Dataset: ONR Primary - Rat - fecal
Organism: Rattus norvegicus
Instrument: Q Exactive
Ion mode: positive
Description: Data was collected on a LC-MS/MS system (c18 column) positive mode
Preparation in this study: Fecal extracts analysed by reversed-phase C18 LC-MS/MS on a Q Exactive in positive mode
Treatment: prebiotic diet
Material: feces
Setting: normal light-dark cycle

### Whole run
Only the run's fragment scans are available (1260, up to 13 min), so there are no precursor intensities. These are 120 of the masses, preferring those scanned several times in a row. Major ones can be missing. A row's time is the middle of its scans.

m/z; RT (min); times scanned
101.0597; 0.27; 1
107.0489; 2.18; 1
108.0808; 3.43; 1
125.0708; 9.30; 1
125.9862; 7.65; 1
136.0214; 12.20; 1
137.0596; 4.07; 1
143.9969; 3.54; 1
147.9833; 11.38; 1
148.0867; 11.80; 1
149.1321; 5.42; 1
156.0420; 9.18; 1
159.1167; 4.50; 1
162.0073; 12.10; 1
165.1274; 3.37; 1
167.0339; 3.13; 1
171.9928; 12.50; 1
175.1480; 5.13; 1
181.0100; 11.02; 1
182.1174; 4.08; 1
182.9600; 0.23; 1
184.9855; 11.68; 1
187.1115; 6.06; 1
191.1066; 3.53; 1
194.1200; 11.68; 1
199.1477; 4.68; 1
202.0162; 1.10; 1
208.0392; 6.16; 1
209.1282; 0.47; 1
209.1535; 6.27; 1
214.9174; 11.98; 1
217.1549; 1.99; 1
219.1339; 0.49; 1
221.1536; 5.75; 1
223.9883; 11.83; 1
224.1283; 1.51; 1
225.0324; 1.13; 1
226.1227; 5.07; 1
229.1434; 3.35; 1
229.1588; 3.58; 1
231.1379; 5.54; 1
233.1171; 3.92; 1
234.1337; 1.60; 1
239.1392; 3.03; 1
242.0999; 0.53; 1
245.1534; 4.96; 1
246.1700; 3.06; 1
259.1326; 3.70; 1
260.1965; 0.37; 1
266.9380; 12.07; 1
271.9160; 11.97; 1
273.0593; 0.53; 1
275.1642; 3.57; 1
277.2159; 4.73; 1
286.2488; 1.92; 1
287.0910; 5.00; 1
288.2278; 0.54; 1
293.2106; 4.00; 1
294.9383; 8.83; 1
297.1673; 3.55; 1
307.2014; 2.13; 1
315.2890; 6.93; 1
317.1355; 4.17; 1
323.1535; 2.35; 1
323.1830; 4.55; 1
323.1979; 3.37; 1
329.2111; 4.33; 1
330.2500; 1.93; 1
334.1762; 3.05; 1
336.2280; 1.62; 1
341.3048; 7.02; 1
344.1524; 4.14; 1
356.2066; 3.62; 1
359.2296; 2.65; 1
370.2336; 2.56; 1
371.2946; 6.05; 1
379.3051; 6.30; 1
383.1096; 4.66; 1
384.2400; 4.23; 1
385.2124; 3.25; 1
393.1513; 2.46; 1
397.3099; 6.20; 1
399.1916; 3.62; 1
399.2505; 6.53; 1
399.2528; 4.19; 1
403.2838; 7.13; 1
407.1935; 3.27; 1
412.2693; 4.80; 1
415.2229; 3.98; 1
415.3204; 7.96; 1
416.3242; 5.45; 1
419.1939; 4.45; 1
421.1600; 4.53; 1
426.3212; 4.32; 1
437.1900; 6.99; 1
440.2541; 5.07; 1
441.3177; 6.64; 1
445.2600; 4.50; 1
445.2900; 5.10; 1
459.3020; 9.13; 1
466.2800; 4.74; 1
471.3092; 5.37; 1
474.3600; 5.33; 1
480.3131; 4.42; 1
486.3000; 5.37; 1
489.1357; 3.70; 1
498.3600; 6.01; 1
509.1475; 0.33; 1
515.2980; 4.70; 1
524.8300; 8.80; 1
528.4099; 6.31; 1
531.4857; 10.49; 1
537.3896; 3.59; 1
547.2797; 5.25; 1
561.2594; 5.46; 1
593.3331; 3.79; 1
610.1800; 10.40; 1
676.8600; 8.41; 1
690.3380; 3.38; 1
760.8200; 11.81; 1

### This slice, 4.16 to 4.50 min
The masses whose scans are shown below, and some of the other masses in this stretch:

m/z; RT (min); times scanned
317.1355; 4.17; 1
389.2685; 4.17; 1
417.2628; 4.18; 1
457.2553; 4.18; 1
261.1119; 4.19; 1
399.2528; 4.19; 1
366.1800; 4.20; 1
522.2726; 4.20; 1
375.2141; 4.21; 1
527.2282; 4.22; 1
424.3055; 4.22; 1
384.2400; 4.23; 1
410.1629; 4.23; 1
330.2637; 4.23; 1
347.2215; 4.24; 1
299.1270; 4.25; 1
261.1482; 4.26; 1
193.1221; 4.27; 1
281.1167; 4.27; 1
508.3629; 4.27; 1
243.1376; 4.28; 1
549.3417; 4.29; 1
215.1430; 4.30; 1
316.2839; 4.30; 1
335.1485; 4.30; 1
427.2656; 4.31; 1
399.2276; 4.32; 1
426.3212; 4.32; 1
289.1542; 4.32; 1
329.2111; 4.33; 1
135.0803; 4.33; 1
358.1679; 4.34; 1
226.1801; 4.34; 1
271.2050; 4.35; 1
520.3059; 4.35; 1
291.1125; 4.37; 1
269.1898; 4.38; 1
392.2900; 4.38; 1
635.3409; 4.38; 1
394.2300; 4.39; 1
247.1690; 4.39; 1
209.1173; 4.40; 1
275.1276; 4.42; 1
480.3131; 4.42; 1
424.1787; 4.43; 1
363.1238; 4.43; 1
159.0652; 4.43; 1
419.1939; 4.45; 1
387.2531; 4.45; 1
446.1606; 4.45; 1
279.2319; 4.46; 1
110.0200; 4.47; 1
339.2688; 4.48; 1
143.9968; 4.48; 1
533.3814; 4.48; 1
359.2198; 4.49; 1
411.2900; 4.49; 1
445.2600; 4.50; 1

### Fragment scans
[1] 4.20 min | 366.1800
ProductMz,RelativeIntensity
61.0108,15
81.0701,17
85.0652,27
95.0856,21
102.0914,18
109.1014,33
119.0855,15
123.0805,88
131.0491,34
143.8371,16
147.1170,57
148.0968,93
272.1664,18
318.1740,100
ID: Small ions: 148.0968 C6H14NO3+, 147.1170 C11H15+, 123.0805 C8H11O+, 119.0855 C9H11+, 109.1014 C8H13+, 102.0914 C5H12NO+, 95.0856 C7H11+, 85.0652 C5H9O+, 81.0701 C6H9+.

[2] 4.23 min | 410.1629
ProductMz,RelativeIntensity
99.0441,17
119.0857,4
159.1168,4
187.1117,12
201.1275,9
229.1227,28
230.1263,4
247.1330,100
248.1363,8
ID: The ion is C20H28NO6S+. (p = 0.91). Likely class: Carboxylic acids and derivatives.
Peak assignments:
  99.0441 C5H7O2+
  187.1117 C13H15O+
  201.1275 C14H17O+
  229.1227 C15H17O2+
  247.1330 C15H19O3+

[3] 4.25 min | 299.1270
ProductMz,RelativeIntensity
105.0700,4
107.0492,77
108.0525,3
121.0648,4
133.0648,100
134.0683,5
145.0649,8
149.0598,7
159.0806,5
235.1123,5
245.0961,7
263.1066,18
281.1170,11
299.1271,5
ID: C18H18O4, seen as [M+H]+. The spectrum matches Enterolactone, O=C1OCC(Cc2cccc(O)c2)C1Cc1cccc(O)c1 (MSI level 2). Compound class: Furanoid lignans.
Peak assignments:
  105.0700 C8H9+
  107.0492 C7H7O+ (*Cc1cccc(O)c1)
  121.0648 C8H9O+
  133.0648 C9H9O+
  145.0649 C10H9O+
  149.0598 C9H9O2+
  159.0806 C11H11O+
  235.1123 C17H15O+ (CH2O2 + H2O lost)
  245.0961 C18H13O+ (3 H2O lost)
  263.1066 C18H15O2+ (2 H2O lost)
  281.1170 C18H17O3+ (H2O lost)
  299.1271 precursor

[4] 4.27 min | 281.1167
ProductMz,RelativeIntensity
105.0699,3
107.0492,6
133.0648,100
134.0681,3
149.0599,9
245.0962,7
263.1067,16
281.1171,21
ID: Elutes with scan 3, and together they fit one molecule, C18H18O4, as [M+H]+ there and [M+H-H2O]+ here. The ion is then C18H17O3+.
Peak assignments:
  107.0492 C7H7O+
  133.0648 C9H9O+
  149.0599 C9H9O2+
  245.0962 C18H13O+ (2 H2O lost)
  263.1067 C18H15O2+ (H2O lost)
  281.1171 precursor

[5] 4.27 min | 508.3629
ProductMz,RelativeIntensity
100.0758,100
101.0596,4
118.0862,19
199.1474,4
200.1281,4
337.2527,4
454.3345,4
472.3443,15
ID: C29H50NO6+; most likely C29H49NO6 as [M+H]+. No structure assigned. (p = 0.97). Likely class: Steroids and steroid derivatives.
Peak assignments:
  100.0758 C5H10NO+
  101.0596 C5H9O2+
  118.0862 C5H12NO2+
  472.3443 C29H46NO4+ (2 H2O lost)

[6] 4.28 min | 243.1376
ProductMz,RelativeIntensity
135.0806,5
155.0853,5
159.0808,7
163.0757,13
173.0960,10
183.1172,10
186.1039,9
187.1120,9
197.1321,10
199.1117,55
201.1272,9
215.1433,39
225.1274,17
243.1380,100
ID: The ion is C16H19O2+. (p = 1.00).
Peak assignments:
  135.0806 C9H11O+
  155.0853 C12H11+ (C4H8O2 lost)
  159.0808 C11H11O+ (C5H8O lost)
  163.0757 C10H11O2+ (C6H8 lost)
  173.0960 C12H13O+ (C4H6O lost)
  183.1172 C14H15+ (C2H4O2 lost)
  186.1039 C13H14O+•
  187.1120 C13H15O+ (C3H4O lost)
  197.1321 C15H17+ (CH2O2 lost)
  199.1117 C14H15O+ (C2H4O lost)
  201.1272 C14H17O+ (C2H2O lost)
  215.1433 C15H19O+ (CO lost)
  225.1274 C16H17O+ (H2O lost)
  243.1380 precursor

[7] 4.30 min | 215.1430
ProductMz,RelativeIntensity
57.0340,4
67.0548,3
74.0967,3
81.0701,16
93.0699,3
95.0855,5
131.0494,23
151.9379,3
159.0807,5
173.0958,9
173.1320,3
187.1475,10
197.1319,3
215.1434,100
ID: The ion is C15H19O+. (p = 1.00).
Peak assignments:
  57.0340 C3H5O+
  67.0548 C5H7+
  81.0701 C6H9+
  93.0699 C7H9+
  95.0855 C7H11+
  131.0494 C9H7O+ (C6H12 lost)
  159.0807 C11H11O+ (C4H8 lost)
  173.0958 C12H13O+ (C3H6 lost)
  173.1320 C13H17+ (C2H2O lost)
  187.1475 C14H19+ (CO lost)
  197.1319 C15H17+ (H2O lost)
  215.1434 precursor

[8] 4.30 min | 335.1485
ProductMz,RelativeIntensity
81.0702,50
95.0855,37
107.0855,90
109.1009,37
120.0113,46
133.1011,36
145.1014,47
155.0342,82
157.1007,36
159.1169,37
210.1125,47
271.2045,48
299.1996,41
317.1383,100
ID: The ion is C18H23O6+. (p = 0.97).
Peak assignments:
  81.0702 C6H9+
  95.0855 C7H11+
  107.0855 C8H11+
  109.1009 C8H13+
  133.1011 C10H13+
  145.1014 C11H13+
  155.0342 C7H7O4+
  157.1007 C12H13+
  159.1169 C12H15+
  317.1383 C18H21O5+ (H2O lost)

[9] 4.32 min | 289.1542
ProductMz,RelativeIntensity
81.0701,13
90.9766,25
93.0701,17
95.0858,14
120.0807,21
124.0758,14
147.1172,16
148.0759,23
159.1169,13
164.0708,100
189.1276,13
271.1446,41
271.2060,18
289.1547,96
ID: The ion is C16H21N2O3+. (p = 0.97).
Peak assignments:
  81.0701 C6H9+
  93.0701 C7H9+
  95.0858 C7H11+
  120.0807 C8H10N+
  124.0758 C7H10NO+
  147.1172 C11H15+
  148.0759 C9H10NO+
  159.1169 C12H15+
  164.0708 C9H10NO2+
  189.1276 C13H17O+
  271.1446 C16H19N2O2+ (H2O lost)
  289.1547 precursor

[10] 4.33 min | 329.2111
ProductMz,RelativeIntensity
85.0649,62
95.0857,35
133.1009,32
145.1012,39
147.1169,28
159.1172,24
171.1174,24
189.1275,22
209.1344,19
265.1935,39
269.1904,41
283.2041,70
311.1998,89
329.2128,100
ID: The ion is C21H29O3+. (p = 1.00).
Peak assignments:
  85.0649 C5H9O+
  95.0857 C7H11+
  133.1009 C10H13+
  145.1012 C11H13+
  147.1169 C11H15+
  159.1172 C12H15+
  171.1174 C13H15+
  189.1275 C13H17O+
  269.1904 C19H25O+ (C2H4O2 lost)
  311.1998 C21H27O2+ (H2O lost)
  329.2128 precursor

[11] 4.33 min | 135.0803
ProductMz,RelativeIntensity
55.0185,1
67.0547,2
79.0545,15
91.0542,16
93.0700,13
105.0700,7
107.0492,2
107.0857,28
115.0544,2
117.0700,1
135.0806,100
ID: The ion is C9H11O+. (p = 1.00).
Peak assignments:
  55.0185 C3H3O+ (C6H8 lost)
  67.0547 C5H7+ (C4H4O lost)
  79.0545 C6H7+ (C3H4O lost)
  91.0542 C7H7+ (C2H4O lost)
  93.0700 C7H9+ (C2H2O lost)
  105.0700 C8H9+ (CH2O lost)
  107.0492 C7H7O+ (C2H4 lost)
  107.0857 C8H11+ (CO lost)
  117.0700 C9H9+ (H2O lost)
  135.0806 precursor

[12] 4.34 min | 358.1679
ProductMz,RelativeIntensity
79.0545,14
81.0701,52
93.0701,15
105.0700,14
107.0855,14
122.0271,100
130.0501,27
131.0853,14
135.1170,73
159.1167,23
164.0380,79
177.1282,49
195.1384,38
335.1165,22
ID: C17H28NO5S+; most likely C17H27NO5S as [M+H]+. No structure assigned. (p = 0.83). Likely class: Carboxylic acids and derivatives.
Peak assignments:
  79.0545 C6H7+
  81.0701 C6H9+
  93.0701 C7H9+
  105.0700 C8H9+
  107.0855 C8H11+
  122.0271 C3H8NO2S+
  130.0501 C5H8NO3+
  131.0853 C10H11+
  135.1170 C10H15+
  159.1167 C12H15+
  164.0380 C5H10NO3S+
  177.1282 C12H17O+
  195.1384 C12H19O2+

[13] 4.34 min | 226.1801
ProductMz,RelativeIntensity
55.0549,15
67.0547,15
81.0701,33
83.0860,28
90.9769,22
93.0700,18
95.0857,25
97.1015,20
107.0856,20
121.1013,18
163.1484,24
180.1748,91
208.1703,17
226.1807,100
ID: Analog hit: FA 13:1;O2 | [M+H-H2O]+ | delta -0.9840 | +HN -O. Ion formula C13H24NO2+. Suggests O replaced by NH (such as acid to amide). The formula is firmer than the structure.
Peak assignments:
  55.0549 C4H7+
  67.0547 C5H7+
  81.0701 C6H9+
  83.0860 C6H11+
  93.0700 C7H9+
  95.0857 C7H11+
  97.1015 C7H13+
  107.0856 C8H11+
  121.1013 C9H13+
  163.1484 C12H19+ (CH5NO2 lost)
  180.1748 C12H22N+ (CH2O2 lost)
  226.1807 precursor

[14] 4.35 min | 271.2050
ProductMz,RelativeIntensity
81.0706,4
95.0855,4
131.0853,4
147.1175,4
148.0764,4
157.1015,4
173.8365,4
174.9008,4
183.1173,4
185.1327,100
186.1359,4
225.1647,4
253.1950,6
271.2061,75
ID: The ion is C19H27O+. (p = 1.00).
Peak assignments:
  185.1327 C14H17+ (C5H10O lost)
  225.1647 C17H21+ (C2H6O lost)
  253.1950 C19H25+ (H2O lost)
  271.2061 precursor

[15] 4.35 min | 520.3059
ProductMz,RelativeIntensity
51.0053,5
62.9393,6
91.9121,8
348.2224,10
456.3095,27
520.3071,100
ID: Best ion formula, uncertain: C27H47NNaO5S+. A better scan would help confirm this.

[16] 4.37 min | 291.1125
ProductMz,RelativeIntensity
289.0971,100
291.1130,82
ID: Best ion formula, uncertain: C18H15N2O2+. A better scan would help confirm this.

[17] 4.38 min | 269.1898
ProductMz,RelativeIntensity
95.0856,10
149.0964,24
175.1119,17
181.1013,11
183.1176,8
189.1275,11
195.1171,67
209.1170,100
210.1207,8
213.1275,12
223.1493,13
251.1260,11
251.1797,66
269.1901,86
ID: The ion is C19H25O+. (p = 1.00).
Peak assignments:
  95.0856 C7H11+
  149.0964 C10H13O+
  175.1119 C12H15O+ (C7H10 lost)
  181.1013 C14H13+ (C5H12O lost)
  183.1176 C14H15+ (C5H10O lost)
  189.1275 C13H17O+ (C6H8 lost)
  195.1171 C15H15+ (C4H10O lost)
  213.1275 C15H17O+ (C4H8 lost)
  223.1493 C17H19+ (C2H6O lost)
  251.1797 C19H23+ (H2O lost)
  269.1901 precursor

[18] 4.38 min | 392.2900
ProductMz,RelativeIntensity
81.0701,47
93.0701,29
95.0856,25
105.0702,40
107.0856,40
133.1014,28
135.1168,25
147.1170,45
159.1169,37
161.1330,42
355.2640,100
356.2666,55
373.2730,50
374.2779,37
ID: Small ions: 161.1330 C12H17+, 159.1169 C12H15+, 147.1170 C11H15+, 135.1168 C10H15+, 133.1014 C10H13+, 107.0856 C8H11+, 105.0702 C8H9+, 95.0856 C7H11+, 93.0701 C7H9+, 81.0701 C6H9+.

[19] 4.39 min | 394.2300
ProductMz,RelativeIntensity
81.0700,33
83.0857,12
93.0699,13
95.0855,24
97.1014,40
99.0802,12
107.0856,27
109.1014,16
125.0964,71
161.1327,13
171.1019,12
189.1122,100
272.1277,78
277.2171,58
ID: Small ions: 171.1019 C9H15O3+, 161.1327 C12H17+, 125.0964 C8H13O+, 109.1014 C8H13+, 107.0856 C8H11+, 99.0802 C6H11O+, 97.1014 C7H13+, 95.0855 C7H11+, 93.0699 C7H9+, 83.0857 C6H11+, 81.0700 C6H9+.

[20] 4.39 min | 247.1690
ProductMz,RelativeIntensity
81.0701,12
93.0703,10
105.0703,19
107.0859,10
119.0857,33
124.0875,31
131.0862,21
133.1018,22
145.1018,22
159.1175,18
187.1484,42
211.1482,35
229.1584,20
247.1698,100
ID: The ion is C16H23O2+. (p = 1.00).
Peak assignments:
  81.0701 C6H9+
  93.0703 C7H9+
  105.0703 C8H9+
  107.0859 C8H11+
  119.0857 C9H11+
  131.0862 C10H11+
  133.1018 C10H13+
  145.1018 C11H13+
  159.1175 C12H15+ (C4H8O2 lost)
  187.1484 C14H19+ (C2H4O2 lost)
  211.1482 C16H19+ (2 H2O lost)
  229.1584 C16H21O+ (H2O lost)
  247.1698 precursor

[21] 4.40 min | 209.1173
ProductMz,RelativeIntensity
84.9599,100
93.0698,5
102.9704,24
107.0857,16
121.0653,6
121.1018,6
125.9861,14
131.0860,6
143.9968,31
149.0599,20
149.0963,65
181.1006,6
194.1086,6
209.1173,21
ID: The ion is C12H17O3+. Much of the strong signal is not assigned to this ion.

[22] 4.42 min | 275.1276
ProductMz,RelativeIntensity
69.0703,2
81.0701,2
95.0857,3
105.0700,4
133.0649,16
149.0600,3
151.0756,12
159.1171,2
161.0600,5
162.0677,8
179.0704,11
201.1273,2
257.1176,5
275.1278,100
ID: The ion is C16H19O4+. (p = 1.00).
Peak assignments:
  69.0703 C5H9+
  81.0701 C6H9+
  95.0857 C7H11+
  105.0700 C8H9+
  133.0649 C9H9O+
  149.0600 C9H9O2+
  151.0756 C9H11O2+
  159.1171 C12H15+
  161.0600 C10H9O2+
  162.0677 C10H10O2+•
  179.0704 C10H11O3+ (C6H8O lost)
  201.1273 C14H17O+ (C2H2O3 lost)
  257.1176 C16H17O3+ (H2O lost)
  275.1278 precursor

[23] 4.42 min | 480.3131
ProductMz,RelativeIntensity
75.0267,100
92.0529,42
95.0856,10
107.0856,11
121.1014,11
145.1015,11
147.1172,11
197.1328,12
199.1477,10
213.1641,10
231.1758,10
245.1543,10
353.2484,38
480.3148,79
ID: C27H46NO4S+; most likely C27H45NO4S as [M+H]+. No structure assigned. (p = 0.78).
Possible structures for C27H45NO4S [M+H]+ (probability):
  CSCCNC(=O)CCC(C)C1CCC2C3C(O)CC4CC(O)CCC4(C)C3CC(=O)C12C (in silico) 16%
  none of these 84%
Peak assignments:
  75.0267 C3H7S+
  92.0529 C3H10NS+
  95.0856 C7H11+
  107.0856 C8H11+
  121.1014 C9H13+
  145.1015 C11H13+
  147.1172 C11H15+
  197.1328 C15H17+
  199.1477 C15H19+
  213.1641 C16H21+
  245.1543 C16H21O2+
  353.2484 C24H33O2+
  480.3148 precursor

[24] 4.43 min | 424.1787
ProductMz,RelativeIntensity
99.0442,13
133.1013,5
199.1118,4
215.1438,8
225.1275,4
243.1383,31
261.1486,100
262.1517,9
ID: The ion is C21H30NO6S+. (p = 0.98). Likely class: Carboxylic acids and derivatives.
Peak assignments:
  99.0442 C5H7O2+
  133.1013 C10H13+
  215.1438 C15H19O+
  243.1383 C16H19O2+
  261.1486 C16H21O3+

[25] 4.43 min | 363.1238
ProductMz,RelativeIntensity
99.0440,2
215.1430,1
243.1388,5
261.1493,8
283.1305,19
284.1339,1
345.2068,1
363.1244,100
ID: C17H24NaO5S+; most likely C17H24O5S as [M+Na]+. No structure assigned. Another ion of the same compound would help confirm this. (p = 0.79).
Peak assignments:
  99.0440 C5H7O2+
  261.1493 C16H21O3+
  283.1305 C16H20NaO3+ (CH4O2S lost)
  363.1244 precursor

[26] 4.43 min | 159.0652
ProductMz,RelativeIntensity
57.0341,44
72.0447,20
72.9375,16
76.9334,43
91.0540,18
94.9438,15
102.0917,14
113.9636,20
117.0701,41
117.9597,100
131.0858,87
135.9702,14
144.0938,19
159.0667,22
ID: Best ion formula, uncertain: C7H11O4+. A better scan would help confirm this.

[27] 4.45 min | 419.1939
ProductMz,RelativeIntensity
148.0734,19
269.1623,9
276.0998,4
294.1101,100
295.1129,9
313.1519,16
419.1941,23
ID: C23H28N2NaO4+; most likely C23H28N2O4 as [M+Na]+. No structure assigned. (p = 0.80).
Peak assignments:
  148.0734 C7H11NNaO+
  269.1623 C15H22N2NaO+
  276.0998 C16H15NNaO2+
  294.1101 C16H17NNaO3+
  313.1519 C16H22N2NaO3+
  419.1941 precursor

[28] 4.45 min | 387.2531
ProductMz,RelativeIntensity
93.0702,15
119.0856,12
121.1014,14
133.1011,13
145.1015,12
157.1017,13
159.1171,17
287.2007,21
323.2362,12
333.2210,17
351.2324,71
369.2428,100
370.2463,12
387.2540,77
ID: Level 3: related to the [M+H-H2O]+ ion of a known compound, CC(CCC(=O)O)C1CCC2C3CC(=O)C4CC(O)CCC4(C)C3CCC12C, with +O -H2 (+13.9793 Da). That gives C24H35O4+. The link is tentative.
Peak assignments:
  119.0856 C9H11+
  121.1014 C9H13+
  133.1011 C10H13+
  145.1015 C11H13+
  157.1017 C12H13+
  159.1171 C12H15+
  333.2210 C24H29O+ (3 H2O lost)
  351.2324 C24H31O2+ (2 H2O lost)
  369.2428 C24H33O3+ (H2O lost)
  387.2540 precursor

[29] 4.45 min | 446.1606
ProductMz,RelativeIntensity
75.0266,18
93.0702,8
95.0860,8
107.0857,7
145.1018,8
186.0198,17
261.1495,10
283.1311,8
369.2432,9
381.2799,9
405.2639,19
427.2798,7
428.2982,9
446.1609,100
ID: The ion is C21H29NNaO6S+. Another ion of the same compound would help confirm this. (p = 0.96).
Peak assignments:
  75.0266 C3H7S+
  93.0702 C7H9+
  95.0860 C7H11+
  107.0857 C8H11+
  145.1018 C11H13+
  186.0198 C5H9NNaO3S+
  261.1495 C16H21O3+
  283.1311 C16H20NaO3+
  446.1609 precursor

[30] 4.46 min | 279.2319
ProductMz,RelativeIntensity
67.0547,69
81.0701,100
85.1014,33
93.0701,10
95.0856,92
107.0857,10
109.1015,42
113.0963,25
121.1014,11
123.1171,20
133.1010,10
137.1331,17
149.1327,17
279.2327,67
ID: The ion is C18H31O2+. (p = 1.00). Likely class: Fatty Acyls.
Peak assignments:
  67.0547 C5H7+
  81.0701 C6H9+
  85.1014 C6H13+
  93.0701 C7H9+
  95.0856 C7H11+
  107.0857 C8H11+
  109.1015 C8H13+
  113.0963 C7H13O+
  121.1014 C9H13+
  123.1171 C9H15+
  133.1010 C10H13+
  137.1331 C10H17+
  149.1327 C11H17+
  279.2327 precursor

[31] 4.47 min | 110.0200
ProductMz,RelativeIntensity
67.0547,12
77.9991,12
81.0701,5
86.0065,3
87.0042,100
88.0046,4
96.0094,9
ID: No annotation.

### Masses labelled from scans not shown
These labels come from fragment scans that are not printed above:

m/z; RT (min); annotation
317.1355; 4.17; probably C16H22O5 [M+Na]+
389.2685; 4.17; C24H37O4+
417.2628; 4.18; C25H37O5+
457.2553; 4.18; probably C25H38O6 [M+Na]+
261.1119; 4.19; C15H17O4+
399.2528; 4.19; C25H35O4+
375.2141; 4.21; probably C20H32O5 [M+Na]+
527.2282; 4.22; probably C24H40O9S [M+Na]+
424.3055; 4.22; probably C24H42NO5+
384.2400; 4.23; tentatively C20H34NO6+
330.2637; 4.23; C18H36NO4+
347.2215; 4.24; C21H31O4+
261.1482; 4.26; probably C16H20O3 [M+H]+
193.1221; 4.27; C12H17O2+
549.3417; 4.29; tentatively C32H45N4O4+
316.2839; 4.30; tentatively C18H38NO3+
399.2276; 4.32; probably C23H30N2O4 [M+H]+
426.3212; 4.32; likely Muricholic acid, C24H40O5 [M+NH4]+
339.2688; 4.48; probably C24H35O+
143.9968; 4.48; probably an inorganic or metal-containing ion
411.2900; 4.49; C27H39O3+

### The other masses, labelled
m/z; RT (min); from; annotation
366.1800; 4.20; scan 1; unlabelled
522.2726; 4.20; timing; probably [M+NH4]+ of the molecule that gives 527.2282 (C24H40O9S)
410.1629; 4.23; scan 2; C20H28NO6S+
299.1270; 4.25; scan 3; putatively Enterolactone, C18H18O4 [M+H]+
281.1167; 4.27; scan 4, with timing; probably [M+H-H2O]+ of the molecule that gives 299.1270 (putatively Enterolactone)
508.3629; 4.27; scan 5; probably C29H49NO6 [M+H]+
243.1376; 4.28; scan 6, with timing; probably [M+H-H2O]+ of the molecule that gives 261.1482 (C16H20O3)
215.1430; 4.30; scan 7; C15H19O+
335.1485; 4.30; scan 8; C18H23O6+
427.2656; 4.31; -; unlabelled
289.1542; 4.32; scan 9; C16H21N2O3+
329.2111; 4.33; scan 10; C21H29O3+
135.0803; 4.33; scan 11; C9H11O+
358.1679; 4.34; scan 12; probably C17H27NO5S [M+H]+
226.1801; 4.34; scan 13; C13H24NO2+
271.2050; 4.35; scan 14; C19H27O+
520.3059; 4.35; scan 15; tentatively C27H47NNaO5S+
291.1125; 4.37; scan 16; tentatively C18H15N2O2+
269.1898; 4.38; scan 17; C19H25O+
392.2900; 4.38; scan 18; unlabelled
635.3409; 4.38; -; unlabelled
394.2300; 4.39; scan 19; unlabelled
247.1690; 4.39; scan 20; C16H23O2+
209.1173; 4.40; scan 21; probably C12H17O3+ (the spectrum may be mixed)
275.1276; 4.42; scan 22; C16H19O4+
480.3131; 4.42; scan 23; probably C27H45NO4S [M+H]+
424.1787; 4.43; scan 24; C21H30NO6S+
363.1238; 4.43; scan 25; probably C17H24O5S [M+Na]+
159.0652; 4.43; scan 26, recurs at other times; tentatively C7H11O4+ (perhaps background, or a peak's tail)
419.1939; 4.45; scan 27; probably C23H28N2O4 [M+Na]+
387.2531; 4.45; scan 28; C24H35O4+
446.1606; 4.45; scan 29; probably C21H29NNaO6S+
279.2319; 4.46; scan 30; C18H31O2+
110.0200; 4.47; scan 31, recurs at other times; unlabelled (perhaps background, or a peak's tail)
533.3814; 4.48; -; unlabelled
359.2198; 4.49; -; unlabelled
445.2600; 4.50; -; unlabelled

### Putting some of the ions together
- At 4.22 min, 2 masses probably come from one molecule, C24H40O9S: 527.2282 [M+Na]+ and 522.2726 [M+NH4]+.
- At 4.25 min, 2 masses probably come from one molecule, putatively Enterolactone (C18H18O4): 299.1270 [M+H]+ and 281.1167 [M+H-H2O]+.
- At 4.26 min, 2 masses probably come from one molecule, C16H20O3: 261.1482 [M+H]+ and 243.1376 [M+H-H2O]+.